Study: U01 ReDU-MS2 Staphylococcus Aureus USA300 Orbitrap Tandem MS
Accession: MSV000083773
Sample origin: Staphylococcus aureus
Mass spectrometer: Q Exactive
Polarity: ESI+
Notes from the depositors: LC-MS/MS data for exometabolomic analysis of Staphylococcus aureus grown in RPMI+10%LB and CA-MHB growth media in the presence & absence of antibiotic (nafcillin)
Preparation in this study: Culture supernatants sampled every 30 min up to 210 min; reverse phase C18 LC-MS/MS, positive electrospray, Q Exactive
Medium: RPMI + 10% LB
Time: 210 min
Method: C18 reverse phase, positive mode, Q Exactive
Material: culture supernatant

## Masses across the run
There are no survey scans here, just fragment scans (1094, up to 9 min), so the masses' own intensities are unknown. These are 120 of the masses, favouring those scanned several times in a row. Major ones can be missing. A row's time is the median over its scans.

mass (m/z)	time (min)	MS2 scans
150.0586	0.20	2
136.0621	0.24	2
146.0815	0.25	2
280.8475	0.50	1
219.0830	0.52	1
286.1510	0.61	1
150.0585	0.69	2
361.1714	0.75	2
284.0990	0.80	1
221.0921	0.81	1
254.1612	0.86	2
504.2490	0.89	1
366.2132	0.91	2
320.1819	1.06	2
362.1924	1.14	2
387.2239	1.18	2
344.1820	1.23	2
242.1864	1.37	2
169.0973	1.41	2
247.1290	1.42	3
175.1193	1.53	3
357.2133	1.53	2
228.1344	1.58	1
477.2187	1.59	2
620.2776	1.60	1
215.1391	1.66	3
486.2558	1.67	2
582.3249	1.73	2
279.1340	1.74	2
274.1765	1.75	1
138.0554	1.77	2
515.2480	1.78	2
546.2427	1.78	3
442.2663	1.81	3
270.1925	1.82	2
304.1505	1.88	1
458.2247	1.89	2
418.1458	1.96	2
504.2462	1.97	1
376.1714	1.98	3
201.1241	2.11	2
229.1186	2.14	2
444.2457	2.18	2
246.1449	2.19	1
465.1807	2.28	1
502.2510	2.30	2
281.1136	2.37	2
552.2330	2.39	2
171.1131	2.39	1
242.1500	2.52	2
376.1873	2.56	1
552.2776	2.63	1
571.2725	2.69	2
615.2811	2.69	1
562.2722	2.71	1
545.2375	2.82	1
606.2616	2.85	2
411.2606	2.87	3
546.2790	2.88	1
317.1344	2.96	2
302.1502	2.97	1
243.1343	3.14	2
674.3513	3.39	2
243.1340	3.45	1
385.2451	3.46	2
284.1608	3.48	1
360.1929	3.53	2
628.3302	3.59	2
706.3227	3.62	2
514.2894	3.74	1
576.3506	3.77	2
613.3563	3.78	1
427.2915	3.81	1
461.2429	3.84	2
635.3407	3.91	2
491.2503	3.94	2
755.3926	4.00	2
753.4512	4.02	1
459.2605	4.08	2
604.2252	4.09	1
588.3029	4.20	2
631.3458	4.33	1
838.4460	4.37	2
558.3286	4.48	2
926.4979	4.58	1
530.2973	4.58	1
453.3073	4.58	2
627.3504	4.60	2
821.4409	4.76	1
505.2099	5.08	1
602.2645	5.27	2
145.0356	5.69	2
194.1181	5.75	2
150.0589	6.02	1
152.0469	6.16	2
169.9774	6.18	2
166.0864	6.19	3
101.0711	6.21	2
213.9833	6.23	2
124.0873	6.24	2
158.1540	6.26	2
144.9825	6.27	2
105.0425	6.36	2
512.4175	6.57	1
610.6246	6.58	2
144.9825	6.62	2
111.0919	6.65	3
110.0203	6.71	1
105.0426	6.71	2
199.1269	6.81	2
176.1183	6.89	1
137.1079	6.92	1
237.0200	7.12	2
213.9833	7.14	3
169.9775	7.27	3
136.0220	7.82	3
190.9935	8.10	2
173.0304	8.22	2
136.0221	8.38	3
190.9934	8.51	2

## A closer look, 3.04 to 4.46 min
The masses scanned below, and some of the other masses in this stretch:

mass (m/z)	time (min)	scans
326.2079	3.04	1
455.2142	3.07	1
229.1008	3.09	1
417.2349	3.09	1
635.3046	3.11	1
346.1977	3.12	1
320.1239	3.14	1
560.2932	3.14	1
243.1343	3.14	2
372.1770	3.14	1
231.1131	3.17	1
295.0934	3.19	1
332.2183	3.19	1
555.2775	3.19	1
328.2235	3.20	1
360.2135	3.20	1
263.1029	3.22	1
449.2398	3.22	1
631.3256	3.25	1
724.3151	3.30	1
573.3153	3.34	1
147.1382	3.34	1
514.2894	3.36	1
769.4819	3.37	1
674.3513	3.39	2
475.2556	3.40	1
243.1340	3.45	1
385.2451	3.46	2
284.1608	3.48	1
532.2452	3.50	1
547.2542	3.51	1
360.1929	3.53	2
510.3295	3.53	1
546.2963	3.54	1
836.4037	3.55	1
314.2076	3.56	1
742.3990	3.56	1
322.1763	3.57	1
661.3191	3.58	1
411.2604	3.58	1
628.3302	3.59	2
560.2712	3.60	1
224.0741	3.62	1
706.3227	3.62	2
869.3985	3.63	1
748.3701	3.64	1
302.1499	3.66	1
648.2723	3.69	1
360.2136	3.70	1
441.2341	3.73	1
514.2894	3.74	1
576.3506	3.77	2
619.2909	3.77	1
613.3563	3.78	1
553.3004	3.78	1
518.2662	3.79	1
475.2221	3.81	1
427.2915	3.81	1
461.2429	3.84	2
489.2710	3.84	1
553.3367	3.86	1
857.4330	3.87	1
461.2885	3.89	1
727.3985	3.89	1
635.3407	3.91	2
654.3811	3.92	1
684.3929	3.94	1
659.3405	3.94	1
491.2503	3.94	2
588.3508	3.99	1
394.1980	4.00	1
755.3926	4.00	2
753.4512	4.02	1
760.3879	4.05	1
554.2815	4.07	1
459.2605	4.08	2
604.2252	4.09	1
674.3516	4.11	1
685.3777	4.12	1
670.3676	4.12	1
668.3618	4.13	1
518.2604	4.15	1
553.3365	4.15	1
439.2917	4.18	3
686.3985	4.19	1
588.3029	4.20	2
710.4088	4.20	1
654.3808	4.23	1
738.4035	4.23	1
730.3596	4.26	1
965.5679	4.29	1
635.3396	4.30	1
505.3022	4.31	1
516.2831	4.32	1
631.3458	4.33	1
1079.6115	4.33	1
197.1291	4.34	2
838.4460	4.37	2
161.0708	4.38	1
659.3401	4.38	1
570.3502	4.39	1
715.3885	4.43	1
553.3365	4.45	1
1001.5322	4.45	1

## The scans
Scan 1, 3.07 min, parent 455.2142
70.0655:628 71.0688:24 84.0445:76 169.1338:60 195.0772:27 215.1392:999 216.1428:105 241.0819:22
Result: Composition C20H31N4O8+; not identified further.
Fragment ions: 70.0655 C4H8N+; 84.0445 C4H6NO+; 169.1338 C9H17N2O+; 215.1392 C10H19N2O3+

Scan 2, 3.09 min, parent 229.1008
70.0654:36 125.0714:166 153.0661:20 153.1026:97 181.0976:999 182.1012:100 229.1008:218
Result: [M+H]+ of C10H16N2O2S; a weak lead is cyclo(methionylpropyl), CSCCC1NC(=O)C2CCCN2C1=O or something close to it.
Fragment ions: 125.0714 C6H9N2O+ loss of C4H8OS; 153.1026 C8H13N2O+ loss of C2H4OS; 181.0976 C9H13N2O2+ loss of CH4S; 229.1008 C10H17N2O2S+ (precursor)

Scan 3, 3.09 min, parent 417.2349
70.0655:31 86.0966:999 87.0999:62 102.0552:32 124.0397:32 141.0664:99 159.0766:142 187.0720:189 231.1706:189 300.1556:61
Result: Ion C18H33N4O7+, likely [M+H]+ of C18H32N4O7; structure open.
Fragment ions: 86.0966 C5H12N+; 141.0664 C6H9N2O2+; 159.0766 C6H11N2O3+; 187.0720 C7H11N2O4+; 231.1706 C11H23N2O3+ loss of C7H10N2O4; 300.1556 C13H22N3O5+ loss of C5H11NO2

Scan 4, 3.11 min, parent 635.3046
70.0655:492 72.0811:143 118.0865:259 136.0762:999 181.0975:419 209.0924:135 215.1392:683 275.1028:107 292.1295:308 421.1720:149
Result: Ion C29H43N6O10+, likely [M+H]+ of C29H42N6O10; structure open.
Fragment ions: 70.0655 C4H8N+; 72.0811 C4H10N+; 118.0865 C5H12NO2+; 136.0762 C8H10NO+; 181.0975 C9H13N2O2+; 209.0924 C10H13N2O3+; 215.1392 C10H19N2O3+; 275.1028 C14H15N2O4+; 292.1295 C14H18N3O4+; 421.1720 C19H25N4O7+
Chance of each structure for C29H42N6O10 [M+H]+: CC(C)C(NC(=O)C1CCCN1C(=O)C(CCC(=O)O)NC(=O)C(CCC(N)=O)NC(=O)C(N)Cc1ccc(O)cc1)C(=O)O (in silico), p=23%; something else, p=77%

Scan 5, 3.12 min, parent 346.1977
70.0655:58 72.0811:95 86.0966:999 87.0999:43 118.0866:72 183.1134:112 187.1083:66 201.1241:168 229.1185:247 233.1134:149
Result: Ion C15H28N3O6+, likely [M+H]+ of C15H27N3O6; structure open.
Fragment ions: 70.0655 C4H8N+; 72.0811 C4H10N+; 86.0966 C5H12N+; 118.0866 C5H12NO2+; 183.1134 C9H15N2O2+ loss of C6H13NO4; 187.1083 C8H15N2O3+ loss of C7H13NO3; 201.1241 C9H17N2O3+ loss of C6H11NO3; 229.1185 C10H17N2O4+ loss of C5H11NO2; 233.1134 C9H17N2O5+ loss of C6H11NO
Chance of each structure for C15H27N3O6 [M+H]+: Ile-Asp-Val, CCC(C)C(N)C(=O)NC(CC(=O)O)C(=O)NC(C(=O)O)C(C)C, p=48%; Leu-Asp-Val, CC(C)CC(N)C(=O)NC(CC(=O)O)C(=O)NC(C(=O)O)C(C)C, p=17%; something else, p=35%

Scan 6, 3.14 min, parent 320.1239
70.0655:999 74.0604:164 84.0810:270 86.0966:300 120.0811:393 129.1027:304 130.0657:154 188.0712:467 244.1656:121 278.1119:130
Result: Formula C15H17N3O5 ([M+H]+), rings plus double bonds: 9. No structure assigned.
Fragment ions: 70.0655 C4H8N+; 74.0604 C3H8NO+; 84.0810 C5H10N+; 86.0966 C5H12N+; 120.0811 C8H10N+; 129.1027 C6H13N2O+ loss of C9H5NO4; 130.0657 C9H8N+ loss of C6H10N2O5; 188.0712 C11H10NO2+ loss of C4H8N2O3

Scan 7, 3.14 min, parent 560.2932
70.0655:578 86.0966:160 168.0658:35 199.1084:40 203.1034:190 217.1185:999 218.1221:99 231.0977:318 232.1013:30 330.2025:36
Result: Ion C24H42N5O10+, likely [M+H]+ of C24H41N5O10; structure open. Likely class: Polypeptides.
Fragment ions: 70.0655 C4H8N+; 86.0966 C5H12N+; 199.1084 C9H15N2O3+; 203.1034 C8H15N2O4+; 217.1185 C9H17N2O4+; 231.0977 C9H15N2O5+
Chance of each structure for C24H41N5O10 [M+H]+: CCC(C)C(NC(=O)C(CCC(=O)O)NC(=O)C(N)C(C)O)C(=O)N1CCCC1C(=O)NC(C(=O)O)C(C)O (in silico), p=20%; something else, p=80%

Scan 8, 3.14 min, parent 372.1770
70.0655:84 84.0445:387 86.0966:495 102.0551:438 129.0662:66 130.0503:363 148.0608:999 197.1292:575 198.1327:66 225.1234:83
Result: Ion C16H26N3O7+, likely [M+H]+ of C16H25N3O7; structure open.
Fragment ions: 70.0655 C4H8N+; 84.0445 C4H6NO+; 86.0966 C5H12N+; 102.0551 C4H8NO2+; 129.0662 C5H9N2O2+; 130.0503 C5H8NO3+; 148.0608 C5H10NO4+; 197.1292 C10H17N2O2+ loss of C6H9NO5; 225.1234 C11H17N2O3+ loss of C5H9NO4
Chance of each structure: CC(C)CC(NC(=O)C1CCC(=O)N1)C(=O)NC(CCC(=O)O)C(=O)O as [M+H]+ (in silico), p=15%; Glu-Leu-Glu, CC(C)CC(NC(=O)C(N)CCC(=O)O)C(=O)NC(CCC(=O)O)C(=O)O as [M+H-H2O]+, p=10%; something else, p=75%

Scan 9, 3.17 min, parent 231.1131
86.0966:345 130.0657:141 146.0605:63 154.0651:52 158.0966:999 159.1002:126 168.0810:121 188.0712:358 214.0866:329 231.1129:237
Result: C13H14N2O2, [M+H]+: Tetrahydroharman-3-carboxylic acid or an isomer (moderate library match). CC1NC(C(=O)O)Cc2c1[nH]c1ccccc21.
Fragment ions: 130.0657 C9H8N+ loss of C4H7NO2; 146.0605 C9H8NO+ loss of C4H7NO; 154.0651 C11H8N+ loss of C2H7NO2; 158.0966 C11H12N+ loss of C2H3NO2; 168.0810 C12H10N+ loss of CH5NO2; 188.0712 C11H10NO2+ loss of C2H5N; 214.0866 C13H12NO2+ loss of NH3; 231.1129 C13H15N2O2+ (precursor)

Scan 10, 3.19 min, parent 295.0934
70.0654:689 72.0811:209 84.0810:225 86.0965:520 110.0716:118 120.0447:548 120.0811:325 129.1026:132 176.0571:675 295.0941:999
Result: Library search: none. No confident formula. Low-mass fragments fit 120.0811 C8H10N+, 110.0716 C5H8N3+, 86.0965 C5H12N+, 84.0810 C5H10N+, 72.0811 C4H10N+, 70.0654 C4H8N+. Often a marker: 120.0811 (phenylalanine immonium), 110.0716 (histidine immonium), 86.0965 (leucine or isoleucine immonium); isomers are possible.

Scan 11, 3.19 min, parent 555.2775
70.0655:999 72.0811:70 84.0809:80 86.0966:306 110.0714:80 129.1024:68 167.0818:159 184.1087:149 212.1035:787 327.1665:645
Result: Ion C24H39N6O9+, likely [M+H]+ of C24H38N6O9; structure open.
Fragment ions: 70.0655 C4H8N+; 72.0811 C4H10N+; 84.0809 C5H10N+; 86.0966 C5H12N+; 110.0714 C5H8N3+; 129.1024 C6H13N2O+; 167.0818 C8H11N2O2+; 184.1087 C8H14N3O2+; 212.1035 C9H14N3O3+
Chance of each structure for C24H38N6O9 [M+H]+: CCC(C)C(NC(=O)C(N)CC(=O)O)C(=O)N1CCCC1C(=O)NC(CC(N)=O)C(=O)N1CCCC1C(=O)O (in silico), p=19%; something else, p=81%

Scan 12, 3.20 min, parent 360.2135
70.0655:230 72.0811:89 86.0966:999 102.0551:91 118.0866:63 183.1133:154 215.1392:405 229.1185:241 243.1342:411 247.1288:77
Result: Ion C16H30N3O6+, likely [M+H]+ of C16H29N3O6; structure open.
Fragment ions: 70.0655 C4H8N+; 72.0811 C4H10N+; 86.0966 C5H12N+; 102.0551 C4H8NO2+; 118.0866 C5H12NO2+; 183.1133 C9H15N2O2+ loss of C7H15NO4; 215.1392 C10H19N2O3+ loss of C6H11NO3; 229.1185 C10H17N2O4+ loss of C6H13NO2; 243.1342 C11H19N2O4+ loss of C5H11NO2; 247.1288 C10H19N2O5+ loss of C6H11NO
Chance of each structure for C16H29N3O6 [M+H]+: Ile-Glu-Val, CCC(C)C(N)C(=O)NC(CCC(=O)O)C(=O)NC(C(=O)O)C(C)C, p=43%; Leu-Glu-Val, CC(C)CC(N)C(=O)NC(CCC(=O)O)C(=O)NC(C(=O)O)C(C)C, p=9%; something else, p=48%

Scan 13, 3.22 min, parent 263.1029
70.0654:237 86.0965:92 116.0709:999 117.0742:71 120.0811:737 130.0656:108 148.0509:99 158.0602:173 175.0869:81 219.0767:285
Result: Composition C13H15N2O4+; not identified further.
Fragment ions: 70.0654 C4H8N+ loss of C9H7NO4; 116.0709 C5H10NO2+ loss of C8H5NO2; 120.0811 C8H10N+ loss of C5H5NO4; 130.0656 C9H8N+ loss of C4H7NO4; 158.0602 C10H8NO+ loss of C3H7NO3; 175.0869 C10H11N2O+ loss of C3H4O3; 219.0767 C11H11N2O3+ loss of C2H4O
Chance of each structure for C13H14N2O4 [M+H]+: CC(=O)N1C(C(=O)O)CC2(O)c3ccccc3NC12, p=16%; something else, p=84%

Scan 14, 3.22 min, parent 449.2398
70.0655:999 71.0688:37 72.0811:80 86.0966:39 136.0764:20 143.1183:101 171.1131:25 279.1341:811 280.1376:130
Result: Ion C22H33N4O6+, likely [M+H]+ of C22H32N4O6; structure open.
Fragment ions: 70.0655 C4H8N+; 72.0811 C4H10N+; 143.1183 C7H15N2O+; 279.1341 C14H19N2O4+ loss of C8H14N2O2
Chance of each structure for C22H32N4O6 [M+H]+: CCC(C)C(NC(=O)CN)C(=O)N1CCCC1C(=O)NC(Cc1ccc(O)cc1)C(=O)O (in silico), p=9%; CC(C)CC(NC(=O)CN)C(=O)N1CCCC1C(=O)NC(Cc1ccc(O)cc1)C(=O)O (in silico), p=3%; something else, p=88%

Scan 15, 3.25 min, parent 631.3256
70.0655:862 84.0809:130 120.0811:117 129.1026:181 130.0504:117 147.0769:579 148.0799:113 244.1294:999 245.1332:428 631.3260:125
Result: Ion C26H47N8O8S+, likely [M+H]+ of C26H46N8O8S; structure open. A better scan would help confirm this.
Fragment ions: 70.0655 C4H8N+; 84.0809 C5H10N+; 120.0811 C8H10N+; 129.1026 C6H13N2O+; 130.0504 C5H8NO3+; 147.0769 C5H11N2O3+; 244.1294 C10H18N3O4+; 631.3260 C26H47N8O8S+ (precursor)

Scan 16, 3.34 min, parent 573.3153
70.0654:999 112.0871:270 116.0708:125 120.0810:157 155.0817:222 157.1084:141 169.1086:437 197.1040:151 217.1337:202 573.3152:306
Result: [M+H]+ of C27H40N8O6; a weak lead is NC(N)=NCCCC(N)C(=O)NCC(=O)N1CCCC1C(=O)NC(Cc1ccccc1)C(=O)N1CCCC1C(=O)O or something close to it.
Fragment ions: 70.0654 C4H8N+; 112.0871 C5H10N3+; 116.0708 C5H10NO2+; 120.0810 C8H10N+; 155.0817 C7H11N2O2+; 157.1084 C6H13N4O+; 169.1086 C7H13N4O+; 197.1040 C8H13N4O2+; 217.1337 C13H17N2O+; 573.3152 C27H41N8O6+ (precursor)

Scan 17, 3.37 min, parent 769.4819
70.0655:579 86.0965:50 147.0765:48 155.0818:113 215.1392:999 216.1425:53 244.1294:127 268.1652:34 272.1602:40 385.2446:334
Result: Ion formula probably C36H65N8O10+.
Fragment ions: 70.0655 C4H8N+; 86.0965 C5H12N+; 147.0765 C5H11N2O3+; 155.0818 C7H11N2O2+; 215.1392 C10H19N2O3+; 244.1294 C10H18N3O4+; 272.1602 C12H22N3O4+
Chance of each structure for C18H32N4O5 [2M+H]+: CC(C)CC(N)C(=O)NCC(=O)N1CCCC1C(=O)NC(C(=O)O)C(C)C (in silico), p=15%; something else, p=85%

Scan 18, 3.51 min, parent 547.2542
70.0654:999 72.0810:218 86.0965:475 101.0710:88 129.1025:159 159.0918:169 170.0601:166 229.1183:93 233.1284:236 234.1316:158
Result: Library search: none. No confident formula. Low-mass fragments fit 159.0918 C10H11N2+, 129.1025 C6H13N2O+, 101.0710 C4H9N2O+, 86.0965 C5H12N+, 72.0810 C4H10N+, 70.0654 C4H8N+. Often a marker: 159.0918 (tryptophan immonium), 86.0965 (leucine or isoleucine immonium), 70.0654 (proline immonium); isomers are possible.

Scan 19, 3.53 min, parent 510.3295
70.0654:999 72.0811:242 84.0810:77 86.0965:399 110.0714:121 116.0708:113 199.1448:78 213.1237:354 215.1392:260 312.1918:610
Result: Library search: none. Tentative formulas, best first: C25H44N5O6+, score 0.14. Low-mass fragments fit 116.0708 C5H10NO2+, 110.0714 C5H8N3+, 86.0965 C5H12N+, 84.0810 C5H10N+, 72.0811 C4H10N+, 70.0654 C4H8N+. Often a marker: 86.0965 (leucine or isoleucine immonium), 70.0654 (proline immonium); isomers are possible.

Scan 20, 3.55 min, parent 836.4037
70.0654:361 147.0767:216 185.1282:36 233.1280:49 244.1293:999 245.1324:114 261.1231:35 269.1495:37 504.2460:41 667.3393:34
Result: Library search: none. No confident formula. Low-mass fragments fit 147.0767 C5H11N2O3+, 70.0654 C4H8N+. Often a marker: 70.0654 (proline immonium); isomers are possible.

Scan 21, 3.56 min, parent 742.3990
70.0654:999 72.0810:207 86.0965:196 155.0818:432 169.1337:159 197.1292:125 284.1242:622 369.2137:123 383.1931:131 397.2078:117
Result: [M+H]+ of C33H55N7O12; a weak lead is CCC(C)C(NC(=O)C(CCC(=O)O)NC(=O)CNC(=O)C1CCCN1C(=O)C(N)C(C)C)C(=O)NC(C(=O)NC(CCC(=O)O)C(=O)O)C(C)C or something close to it.
Fragment ions: 70.0654 C4H8N+; 72.0810 C4H10N+; 86.0965 C5H12N+; 155.0818 C7H11N2O2+; 169.1337 C9H17N2O+; 197.1292 C10H17N2O2+; 284.1242 C12H18N3O5+
Chance of each structure for C33H55N7O12 [M+H]+: CCC(C)C(NC(=O)C(CCC(=O)O)NC(=O)CNC(=O)C1CCCN1C(=O)C(N)C(C)C)C(=O)NC(C(=O)NC(CCC(=O)O)C(=O)O)C(C)C, p=43%; CC(C)CC(NC(=O)C(CCC(=O)O)NC(=O)CNC(=O)C1CCCN1C(=O)C(N)C(C)C)C(=O)NC(C(=O)NC(CCC(=O)O)C(=O)O)C(C)C (in silico), p=3%; something else, p=54%

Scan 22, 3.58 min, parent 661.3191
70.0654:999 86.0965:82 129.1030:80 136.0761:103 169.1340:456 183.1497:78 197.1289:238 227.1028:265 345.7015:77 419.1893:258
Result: Ion formula probably C31H45N6O10+.
Fragment ions: 70.0654 C4H8N+; 86.0965 C5H12N+; 129.1030 C6H13N2O+; 136.0761 C8H10NO+; 169.1340 C9H17N2O+; 183.1497 C10H19N2O+; 197.1289 C10H17N2O2+; 227.1028 C10H15N2O4+; 419.1893 C15H27N6O8+

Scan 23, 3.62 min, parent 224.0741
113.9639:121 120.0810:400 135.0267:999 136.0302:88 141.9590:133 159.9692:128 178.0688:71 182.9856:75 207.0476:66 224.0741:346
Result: [M+H]+ of C11H13NO2S; best candidate, uncertain: 2-benzyl-1,3-thiazolidine-4-carboxylic acid, O=C(O)C1CSC(Cc2ccccc2)N1. Likely class: Carboxylic acids and derivatives.
Fragment ions: 113.9639 C3NO2S+ loss of C8H14; 120.0810 C8H10N+ loss of C3H4O2S; 135.0267 C8H7S+ loss of C3H7NO2; 178.0688 C10H12NS+ loss of CH2O2; 207.0476 C11H11O2S+ loss of NH3; 224.0741 C11H14NO2S+ (precursor)
Chance of each structure for C11H13NO2S [M+H]+: 2-benzyl-1,3-thiazolidine-4-carboxylic acid, O=C(O)C1CSC(Cc2ccccc2)N1, p=65%; 2-(4-methylphenyl)-1,3-thiazolidine-4-carboxylic acid, Cc1ccc(C2NC(C(=O)O)CS2)cc1, p=4%; something else, p=31%

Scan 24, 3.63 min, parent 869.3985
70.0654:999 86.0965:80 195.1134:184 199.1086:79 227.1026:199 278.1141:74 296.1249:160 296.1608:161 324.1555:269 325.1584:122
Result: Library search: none. No confident formula. Low-mass fragments fit 86.0965 C5H12N+, 70.0654 C4H8N+. Often a marker: 70.0654 (proline immonium); isomers are possible.

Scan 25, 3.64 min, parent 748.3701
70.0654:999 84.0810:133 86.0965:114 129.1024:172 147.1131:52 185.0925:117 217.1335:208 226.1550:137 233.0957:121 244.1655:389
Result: Likely CSCCC(NC(=O)C(N)CCC(=O)O)C(=O)N1CCCC1C(=O)NC(Cc1ccccc1)C(=O)N1CCCC1C(=O)NC(CCCCN)C(=O)O or a close isomer (C35H53N7O9S, [M+H]+).
Fragment ions: 70.0654 C4H8N+; 84.0810 C5H10N+; 86.0965 C5H12N+; 129.1024 C6H13N2O+; 147.1131 C6H15N2O2+; 185.0925 C8H13N2O3+; 217.1335 C13H17N2O+; 226.1550 C11H20N3O2+; 244.1655 C11H22N3O3+

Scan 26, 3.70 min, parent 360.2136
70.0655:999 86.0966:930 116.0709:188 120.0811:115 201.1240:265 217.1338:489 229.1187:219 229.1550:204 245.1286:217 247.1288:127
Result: Ion C16H30N3O6+, likely [M+H]+ of C16H29N3O6; structure open.
Fragment ions: 70.0655 C4H8N+; 86.0966 C5H12N+; 116.0709 C5H10NO2+; 120.0811 C8H10N+; 201.1240 C9H17N2O3+ loss of C7H13NO3; 217.1338 C13H17N2O+; 229.1187 C10H17N2O4+ loss of C6H13NO2; 229.1550 C11H21N2O3+ loss of C5H9NO3; 245.1286 C14H17N2O2+; 247.1288 C10H19N2O5+ loss of C6H11NO
Chance of each structure for C16H29N3O6 [M+H]+: Ile-Asp-Ile, CCC(C)C(N)C(=O)NC(CC(=O)O)C(=O)NC(C(=O)O)C(C)CC, p=13%; Leu-Asp-Ile, CCC(C)C(NC(=O)C(CC(=O)O)NC(=O)C(N)CC(C)C)C(=O)O, p=8%; Ile-Asp-Leu, CCC(C)C(N)C(=O)NC(CC(=O)O)C(=O)NC(CC(C)C)C(=O)O, p=6%; Leu-Asp-Leu, CC(C)CC(N)C(=O)NC(CC(=O)O)C(=O)NC(CC(C)C)C(=O)O, p=6%; something else, p=67%

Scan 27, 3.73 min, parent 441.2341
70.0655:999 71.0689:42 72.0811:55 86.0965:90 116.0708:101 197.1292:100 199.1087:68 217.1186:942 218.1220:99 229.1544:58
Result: Ion C20H33N4O7+, likely [M+H]+ of C20H32N4O7; structure open.
Fragment ions: 70.0655 C4H8N+; 72.0811 C4H10N+; 86.0965 C5H12N+; 116.0708 C5H10NO2+; 197.1292 C10H17N2O2+; 199.1087 C9H15N2O3+; 217.1186 C9H17N2O4+; 229.1544 C11H21N2O3+

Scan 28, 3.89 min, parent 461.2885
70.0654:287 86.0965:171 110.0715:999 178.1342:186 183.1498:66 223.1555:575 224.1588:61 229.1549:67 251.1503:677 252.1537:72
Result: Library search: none. No confident formula. Low-mass fragments fit 110.0715 C5H8N3+, 86.0965 C5H12N+, 70.0654 C4H8N+. Often a marker: 110.0715 (histidine immonium), 86.0965 (leucine or isoleucine immonium), 70.0654 (proline immonium); isomers are possible.

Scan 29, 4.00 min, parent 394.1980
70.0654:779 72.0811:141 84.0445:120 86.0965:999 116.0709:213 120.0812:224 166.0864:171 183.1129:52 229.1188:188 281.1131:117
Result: Ion C19H28N3O6+, likely [M+H]+ of C19H27N3O6; structure open.
Fragment ions: 70.0654 C4H8N+; 72.0811 C4H10N+; 84.0445 C4H6NO+; 86.0965 C5H12N+; 116.0709 C5H10NO2+; 120.0812 C8H10N+; 166.0864 C9H12NO2+; 183.1129 C9H15N2O2+; 229.1188 C10H17N2O4+ loss of C9H11NO2; 281.1131 C13H17N2O5+ loss of C6H11NO
Chance of each structure for C19H27N3O6 [M+H]+: Ile-Asp-Phe, CCC(C)C(N)C(=O)NC(CC(=O)O)C(=O)NC(Cc1ccccc1)C(=O)O, p=20%; Leu-Asp-Phe, CC(C)CC(N)C(=O)NC(CC(=O)O)C(=O)NC(Cc1ccccc1)C(=O)O, p=11%; something else, p=69%

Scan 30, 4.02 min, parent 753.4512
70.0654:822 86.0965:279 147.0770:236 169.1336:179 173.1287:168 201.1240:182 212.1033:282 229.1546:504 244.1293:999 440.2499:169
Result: Ion C35H61N8O10+, likely [M+H]+ of C35H60N8O10; structure open.
Fragment ions: 70.0654 C4H8N+; 86.0965 C5H12N+; 147.0770 C5H11N2O3+; 169.1336 C9H17N2O+; 173.1287 C8H17N2O2+; 201.1240 C9H17N2O3+; 212.1033 C9H14N3O3+; 229.1546 C11H21N2O3+; 244.1293 C10H18N3O4+

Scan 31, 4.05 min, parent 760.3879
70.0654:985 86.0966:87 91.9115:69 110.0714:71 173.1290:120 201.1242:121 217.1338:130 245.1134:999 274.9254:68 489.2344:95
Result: Ion formula probably C36H54N7O11+.
Fragment ions: 70.0654 C4H8N+; 86.0966 C5H12N+; 110.0714 C5H8N3+; 173.1290 C8H17N2O2+; 201.1242 C9H17N2O3+; 217.1338 C13H17N2O+; 245.1134 C10H17N2O5+

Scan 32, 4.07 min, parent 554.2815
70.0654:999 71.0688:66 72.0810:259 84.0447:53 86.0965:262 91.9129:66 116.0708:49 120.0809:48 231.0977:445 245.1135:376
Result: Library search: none. No confident formula. Low-mass fragments fit 86.0965 C5H12N+, 84.0447 C4H6NO+, 72.0810 C4H10N+, 70.0654 C4H8N+. Often a marker: 86.0965 (leucine or isoleucine immonium), 70.0654 (proline immonium); isomers are possible.

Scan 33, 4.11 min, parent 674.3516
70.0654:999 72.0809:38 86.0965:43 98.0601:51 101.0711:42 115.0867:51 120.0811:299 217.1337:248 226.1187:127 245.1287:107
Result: [M+H]+ of C32H47N7O9; a weak lead is CC(C)C(NC(=O)C(CO)NC(=O)C(CCC(N)=O)NC(=O)C1CCCN1C(=O)C1CCCN1C(=O)C(N)Cc1ccccc1)C(=O)O or something close to it. Likely class: Polypeptides.
Fragment ions: 70.0654 C4H8N+; 86.0965 C5H12N+; 98.0601 C5H8NO+; 101.0711 C4H9N2O+; 115.0867 C5H11N2O+; 120.0811 C8H10N+; 217.1337 C13H17N2O+; 226.1187 C10H16N3O3+; 245.1287 C14H17N2O2+

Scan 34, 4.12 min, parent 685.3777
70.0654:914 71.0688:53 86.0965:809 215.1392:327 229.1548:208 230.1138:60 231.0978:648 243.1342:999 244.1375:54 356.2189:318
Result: Ion C31H53N6O11+, likely [M+H]+ of C31H52N6O11; structure open.
Fragment ions: 70.0654 C4H8N+; 86.0965 C5H12N+; 215.1392 C10H19N2O3+; 229.1548 C11H21N2O3+; 230.1138 C9H16N3O4+; 231.0978 C9H15N2O5+; 243.1342 C11H19N2O4+; 356.2189 C17H30N3O5+

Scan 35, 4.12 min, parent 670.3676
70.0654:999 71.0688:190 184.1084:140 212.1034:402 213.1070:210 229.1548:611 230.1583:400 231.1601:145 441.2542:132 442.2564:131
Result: Ion C30H50N7O10+, likely [M+H]+ of C30H49N7O10; structure open. The selected precursor is its M+2 isotope peak.

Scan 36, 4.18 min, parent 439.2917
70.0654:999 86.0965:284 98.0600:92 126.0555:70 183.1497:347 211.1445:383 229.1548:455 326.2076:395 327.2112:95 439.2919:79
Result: Ion C22H39N4O5+, likely [M+H]+ of C22H38N4O5; structure open. Likely class: Polypeptides.
Fragment ions: 70.0654 C4H8N+; 86.0965 C5H12N+; 98.0600 C5H8NO+; 126.0555 C6H8NO2+; 183.1497 C10H19N2O+; 211.1445 C11H19N2O2+; 229.1548 C11H21N2O3+; 326.2076 C16H28N3O4+ loss of C6H11NO; 439.2919 C22H39N4O5+ (precursor)
Chance of each structure for C22H38N4O5 [M+H]+: CC(C)CC(N)C(=O)N1CCCC1C(=O)N1CCCC1C(=O)NC(CC(C)C)C(=O)O, p=4%; CCC(C)C(NC(=O)C1CCCN1C(=O)C1CCCN1C(=O)C(N)CC(C)C)C(=O)O (in silico), p=4%; CCC(C)C(N)C(=O)N1CCCC1C(=O)N1CCCC1C(=O)NC(C(=O)O)C(C)CC (in silico), p=3%; CCC(C)C(N)C(=O)N1CCCC1C(=O)N1CCCC1C(=O)NC(CC(C)C)C(=O)O (in silico), p=3%; something else, p=86%

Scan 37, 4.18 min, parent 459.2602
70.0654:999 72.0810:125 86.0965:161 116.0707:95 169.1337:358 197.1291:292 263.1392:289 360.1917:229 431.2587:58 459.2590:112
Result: Ion C24H35N4O5+, likely [M+H]+ of C24H34N4O5; structure open.
Fragment ions: 70.0654 C4H8N+; 72.0810 C4H10N+; 86.0965 C5H12N+; 116.0707 C5H10NO2+; 169.1337 C9H17N2O+; 197.1291 C10H17N2O2+; 263.1392 C14H19N2O3+ loss of C10H16N2O2; 360.1917 C19H26N3O4+ loss of C5H9NO; 459.2590 C24H35N4O5+ (precursor)
Chance of each structure for C24H34N4O5 [M+H]+: CC(C)C(N)C(=O)N1CCCC1C(=O)N1CCCC1C(=O)NC(Cc1ccccc1)C(=O)O (in silico), p=22%; something else, p=78%

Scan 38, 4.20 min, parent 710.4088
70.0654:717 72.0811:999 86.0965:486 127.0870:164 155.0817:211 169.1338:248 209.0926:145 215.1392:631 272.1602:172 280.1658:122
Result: Likely CC(C)CC(NC(=O)C(NC(=O)C1CCCN1C(=O)C(N)CCC(=O)O)C(C)C)C(=O)NCC(=O)N1CCCC1C(=O)NC(C(=O)O)C(C)C or a close isomer (C33H55N7O10, [M+H]+).
Fragment ions: 70.0654 C4H8N+; 72.0811 C4H10N+; 86.0965 C5H12N+; 127.0870 C6H11N2O+; 155.0817 C7H11N2O2+; 169.1338 C9H17N2O+; 209.0926 C10H13N2O3+; 215.1392 C10H19N2O3+; 272.1602 C12H22N3O4+; 280.1658 C14H22N3O3+

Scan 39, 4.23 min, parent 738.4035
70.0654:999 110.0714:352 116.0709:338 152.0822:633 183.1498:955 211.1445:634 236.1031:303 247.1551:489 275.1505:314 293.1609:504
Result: Ion C34H56N7O11+, likely [M+H]+ of C34H55N7O11; structure open.
Fragment ions: 70.0654 C4H8N+; 110.0714 C5H8N3+; 116.0709 C5H10NO2+; 152.0822 C7H10N3O+; 183.1498 C10H19N2O+; 211.1445 C11H19N2O2+; 236.1031 C11H14N3O3+
Chance of each structure for C34H55N7O11 [M+H]+: CC(C)CC(NC(=O)C1CCCN1C(=O)C(CC(C)C)NC(=O)C(Cc1cnc[nH]1)NCC(=O)C(O)C(O)C(O)CO)C(=O)N1CCCC1C(=O)O (in silico), p=13%; something else, p=87%

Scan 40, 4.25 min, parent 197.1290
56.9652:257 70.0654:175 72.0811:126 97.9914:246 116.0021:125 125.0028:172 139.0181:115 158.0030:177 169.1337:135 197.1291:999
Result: Ion formula probably C10H17N2O2+. May be an in-source fragment.

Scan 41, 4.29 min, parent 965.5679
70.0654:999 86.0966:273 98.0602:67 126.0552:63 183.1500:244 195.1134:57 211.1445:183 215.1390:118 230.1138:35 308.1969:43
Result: Ion formula probably C45H77N10O13+.
Fragment ions: 70.0654 C4H8N+; 86.0966 C5H12N+; 98.0602 C5H8NO+; 126.0552 C6H8NO2+; 183.1500 C10H19N2O+; 195.1134 C10H15N2O2+; 211.1445 C11H19N2O2+; 215.1390 C10H19N2O3+; 308.1969 C16H26N3O3+
Chance of each structure for C45H76N10O13 [M+H]+: CCC(C)C(N)C(=O)N1CCCC1C(=O)N1CCCC1C(=O)NC(CC(C)C)C(=O)NC(C(=O)NC(CCC(N)=O)C(=O)NC(C(=O)N1CCCC1C(=O)NC(C(=O)O)C(C)C)C(C)O)C(C)O, p=12%; something else, p=88%

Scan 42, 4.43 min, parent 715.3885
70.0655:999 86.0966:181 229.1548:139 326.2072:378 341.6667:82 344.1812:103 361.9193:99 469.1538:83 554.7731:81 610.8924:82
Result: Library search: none. No confident formula. Low-mass fragments fit 86.0966 C5H12N+, 70.0655 C4H8N+. Often a marker: 86.0966 (leucine or isoleucine immonium), 70.0655 (proline immonium); isomers are possible.

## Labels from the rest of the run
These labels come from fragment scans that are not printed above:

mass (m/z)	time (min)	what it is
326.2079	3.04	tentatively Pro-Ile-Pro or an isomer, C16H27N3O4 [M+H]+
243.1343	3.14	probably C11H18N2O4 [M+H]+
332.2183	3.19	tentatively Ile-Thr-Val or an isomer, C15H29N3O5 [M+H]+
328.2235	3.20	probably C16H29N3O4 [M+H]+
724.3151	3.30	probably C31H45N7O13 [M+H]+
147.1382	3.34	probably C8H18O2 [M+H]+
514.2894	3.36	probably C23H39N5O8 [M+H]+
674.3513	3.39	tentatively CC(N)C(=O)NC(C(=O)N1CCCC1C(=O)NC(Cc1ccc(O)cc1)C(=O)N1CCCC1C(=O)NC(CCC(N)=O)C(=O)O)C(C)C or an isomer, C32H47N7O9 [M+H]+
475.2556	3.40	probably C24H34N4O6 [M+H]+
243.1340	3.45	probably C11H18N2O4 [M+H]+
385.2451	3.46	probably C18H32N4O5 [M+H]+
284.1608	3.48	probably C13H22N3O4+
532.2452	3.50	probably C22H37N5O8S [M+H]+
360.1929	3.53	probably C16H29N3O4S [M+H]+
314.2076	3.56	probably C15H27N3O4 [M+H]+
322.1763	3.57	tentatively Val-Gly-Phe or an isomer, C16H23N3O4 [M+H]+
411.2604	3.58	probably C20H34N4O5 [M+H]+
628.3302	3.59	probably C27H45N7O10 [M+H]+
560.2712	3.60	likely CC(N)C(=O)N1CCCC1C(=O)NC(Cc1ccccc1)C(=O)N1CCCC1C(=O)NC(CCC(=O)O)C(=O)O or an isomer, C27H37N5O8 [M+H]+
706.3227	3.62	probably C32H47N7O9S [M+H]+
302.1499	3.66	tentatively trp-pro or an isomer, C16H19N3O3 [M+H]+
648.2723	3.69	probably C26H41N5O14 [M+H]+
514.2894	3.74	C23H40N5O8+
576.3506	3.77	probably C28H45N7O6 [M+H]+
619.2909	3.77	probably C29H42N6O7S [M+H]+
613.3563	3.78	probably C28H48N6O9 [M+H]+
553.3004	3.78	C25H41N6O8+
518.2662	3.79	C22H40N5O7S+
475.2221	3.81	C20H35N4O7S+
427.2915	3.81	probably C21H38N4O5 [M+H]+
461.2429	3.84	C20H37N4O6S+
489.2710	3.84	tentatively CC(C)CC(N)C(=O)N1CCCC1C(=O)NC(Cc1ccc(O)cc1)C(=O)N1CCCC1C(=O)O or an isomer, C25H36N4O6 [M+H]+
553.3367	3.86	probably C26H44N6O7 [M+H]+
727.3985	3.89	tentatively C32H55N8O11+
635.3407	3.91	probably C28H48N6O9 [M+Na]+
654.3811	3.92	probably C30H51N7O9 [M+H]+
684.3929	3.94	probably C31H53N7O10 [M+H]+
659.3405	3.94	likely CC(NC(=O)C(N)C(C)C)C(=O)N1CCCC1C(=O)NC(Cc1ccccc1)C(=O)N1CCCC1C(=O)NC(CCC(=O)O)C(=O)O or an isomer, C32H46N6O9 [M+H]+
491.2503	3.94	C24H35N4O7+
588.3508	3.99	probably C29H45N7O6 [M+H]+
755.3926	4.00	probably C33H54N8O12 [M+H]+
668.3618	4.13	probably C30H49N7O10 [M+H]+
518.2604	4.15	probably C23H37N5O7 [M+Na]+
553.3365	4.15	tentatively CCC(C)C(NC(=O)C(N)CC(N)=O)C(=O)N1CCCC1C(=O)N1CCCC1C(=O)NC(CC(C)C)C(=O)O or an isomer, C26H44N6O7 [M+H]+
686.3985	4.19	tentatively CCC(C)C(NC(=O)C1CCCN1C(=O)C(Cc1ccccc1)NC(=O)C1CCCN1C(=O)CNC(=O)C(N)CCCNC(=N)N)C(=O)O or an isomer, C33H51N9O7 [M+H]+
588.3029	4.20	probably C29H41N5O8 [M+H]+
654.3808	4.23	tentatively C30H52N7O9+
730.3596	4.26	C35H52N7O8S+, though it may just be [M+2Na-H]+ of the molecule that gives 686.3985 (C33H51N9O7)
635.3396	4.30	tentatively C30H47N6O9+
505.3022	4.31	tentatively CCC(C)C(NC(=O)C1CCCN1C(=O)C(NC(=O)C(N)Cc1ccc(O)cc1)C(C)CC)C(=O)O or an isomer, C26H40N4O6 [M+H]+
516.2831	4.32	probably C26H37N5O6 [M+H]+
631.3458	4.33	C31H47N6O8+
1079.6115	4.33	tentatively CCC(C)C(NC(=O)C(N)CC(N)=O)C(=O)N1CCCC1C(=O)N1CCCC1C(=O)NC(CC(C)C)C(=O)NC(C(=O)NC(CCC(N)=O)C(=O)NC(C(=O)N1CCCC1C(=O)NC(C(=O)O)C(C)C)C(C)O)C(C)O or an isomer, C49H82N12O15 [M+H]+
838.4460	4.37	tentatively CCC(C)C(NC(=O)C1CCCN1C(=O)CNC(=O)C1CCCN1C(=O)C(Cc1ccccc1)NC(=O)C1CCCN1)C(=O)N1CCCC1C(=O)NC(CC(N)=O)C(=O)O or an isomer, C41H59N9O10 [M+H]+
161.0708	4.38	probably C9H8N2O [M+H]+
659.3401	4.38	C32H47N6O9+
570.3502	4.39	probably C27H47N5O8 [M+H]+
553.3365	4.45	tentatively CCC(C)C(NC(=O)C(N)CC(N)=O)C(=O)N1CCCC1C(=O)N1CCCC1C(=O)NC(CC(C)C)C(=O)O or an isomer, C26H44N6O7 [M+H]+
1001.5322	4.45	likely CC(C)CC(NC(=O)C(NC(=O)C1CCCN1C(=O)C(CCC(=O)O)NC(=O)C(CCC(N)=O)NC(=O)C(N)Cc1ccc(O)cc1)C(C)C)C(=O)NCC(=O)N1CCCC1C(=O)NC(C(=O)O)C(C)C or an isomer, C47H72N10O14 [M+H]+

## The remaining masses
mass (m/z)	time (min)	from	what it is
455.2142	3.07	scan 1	C20H31N4O8+
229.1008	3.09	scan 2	tentatively cyclo(methionylpropyl) or an isomer, C10H16N2O2S [M+H]+
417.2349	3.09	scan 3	probably C18H32N4O7 [M+H]+
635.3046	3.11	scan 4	probably C29H42N6O10 [M+H]+
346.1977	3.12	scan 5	probably C15H27N3O6 [M+H]+
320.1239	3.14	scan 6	probably C15H17N3O5 [M+H]+
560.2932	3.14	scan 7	probably C24H41N5O10 [M+H]+
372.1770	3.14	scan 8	probably C16H25N3O7 [M+H]+
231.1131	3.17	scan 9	tentatively Tetrahydroharman-3-carboxylic acid or an isomer, C13H14N2O2 [M+H]+
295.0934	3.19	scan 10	not assigned
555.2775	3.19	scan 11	probably C24H38N6O9 [M+H]+
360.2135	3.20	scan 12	probably C16H29N3O6 [M+H]+
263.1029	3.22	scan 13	C13H15N2O4+
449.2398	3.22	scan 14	probably C22H32N4O6 [M+H]+
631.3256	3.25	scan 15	probably C26H46N8O8S [M+H]+
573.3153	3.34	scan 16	tentatively NC(N)=NCCCC(N)C(=O)NCC(=O)N1CCCC1C(=O)NC(Cc1ccccc1)C(=O)N1CCCC1C(=O)O or an isomer, C27H40N8O6 [M+H]+
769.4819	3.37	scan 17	tentatively C36H65N8O10+
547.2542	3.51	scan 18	not assigned
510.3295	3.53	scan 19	not assigned
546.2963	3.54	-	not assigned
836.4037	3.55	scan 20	not assigned
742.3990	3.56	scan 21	tentatively CCC(C)C(NC(=O)C(CCC(=O)O)NC(=O)CNC(=O)C1CCCN1C(=O)C(N)C(C)C)C(=O)NC(C(=O)NC(CCC(=O)O)C(=O)O)C(C)C or an isomer, C33H55N7O12 [M+H]+
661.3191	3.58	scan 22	tentatively C31H45N6O10+
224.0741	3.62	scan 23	tentatively 2-benzyl-1,3-thiazolidine-4-carboxylic acid, C11H13NO2S [M+H]+
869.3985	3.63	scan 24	not assigned
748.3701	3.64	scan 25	likely CSCCC(NC(=O)C(N)CCC(=O)O)C(=O)N1CCCC1C(=O)NC(Cc1ccccc1)C(=O)N1CCCC1C(=O)NC(CCCCN)C(=O)O or an isomer, C35H53N7O9S [M+H]+
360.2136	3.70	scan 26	probably C16H29N3O6 [M+H]+
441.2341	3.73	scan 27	probably C20H32N4O7 [M+H]+
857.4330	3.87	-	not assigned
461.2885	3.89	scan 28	not assigned
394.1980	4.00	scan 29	probably C19H27N3O6 [M+H]+
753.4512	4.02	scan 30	probably C35H60N8O10 [M+H]+
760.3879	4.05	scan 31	tentatively C36H54N7O11+
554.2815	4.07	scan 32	not assigned
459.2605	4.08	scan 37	probably C24H34N4O5 [M+H]+
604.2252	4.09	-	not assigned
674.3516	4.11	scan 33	tentatively CC(C)C(NC(=O)C(CO)NC(=O)C(CCC(N)=O)NC(=O)C1CCCN1C(=O)C1CCCN1C(=O)C(N)Cc1ccccc1)C(=O)O or an isomer, C32H47N7O9 [M+H]+
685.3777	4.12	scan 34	probably C31H52N6O11 [M+H]+
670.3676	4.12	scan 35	perhaps an isotope peak of C30H50N7O10+
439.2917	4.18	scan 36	probably C22H38N4O5 [M+H]+
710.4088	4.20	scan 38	likely CC(C)CC(NC(=O)C(NC(=O)C1CCCN1C(=O)C(N)CCC(=O)O)C(C)C)C(=O)NCC(=O)N1CCCC1C(=O)NC(C(=O)O)C(C)C or an isomer, C33H55N7O10 [M+H]+
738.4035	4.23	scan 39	probably C34H55N7O11 [M+H]+
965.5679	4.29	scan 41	tentatively C45H77N10O13+
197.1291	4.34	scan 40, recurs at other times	tentatively C10H17N2O2+ (perhaps background, or a peak's tail)
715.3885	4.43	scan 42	not assigned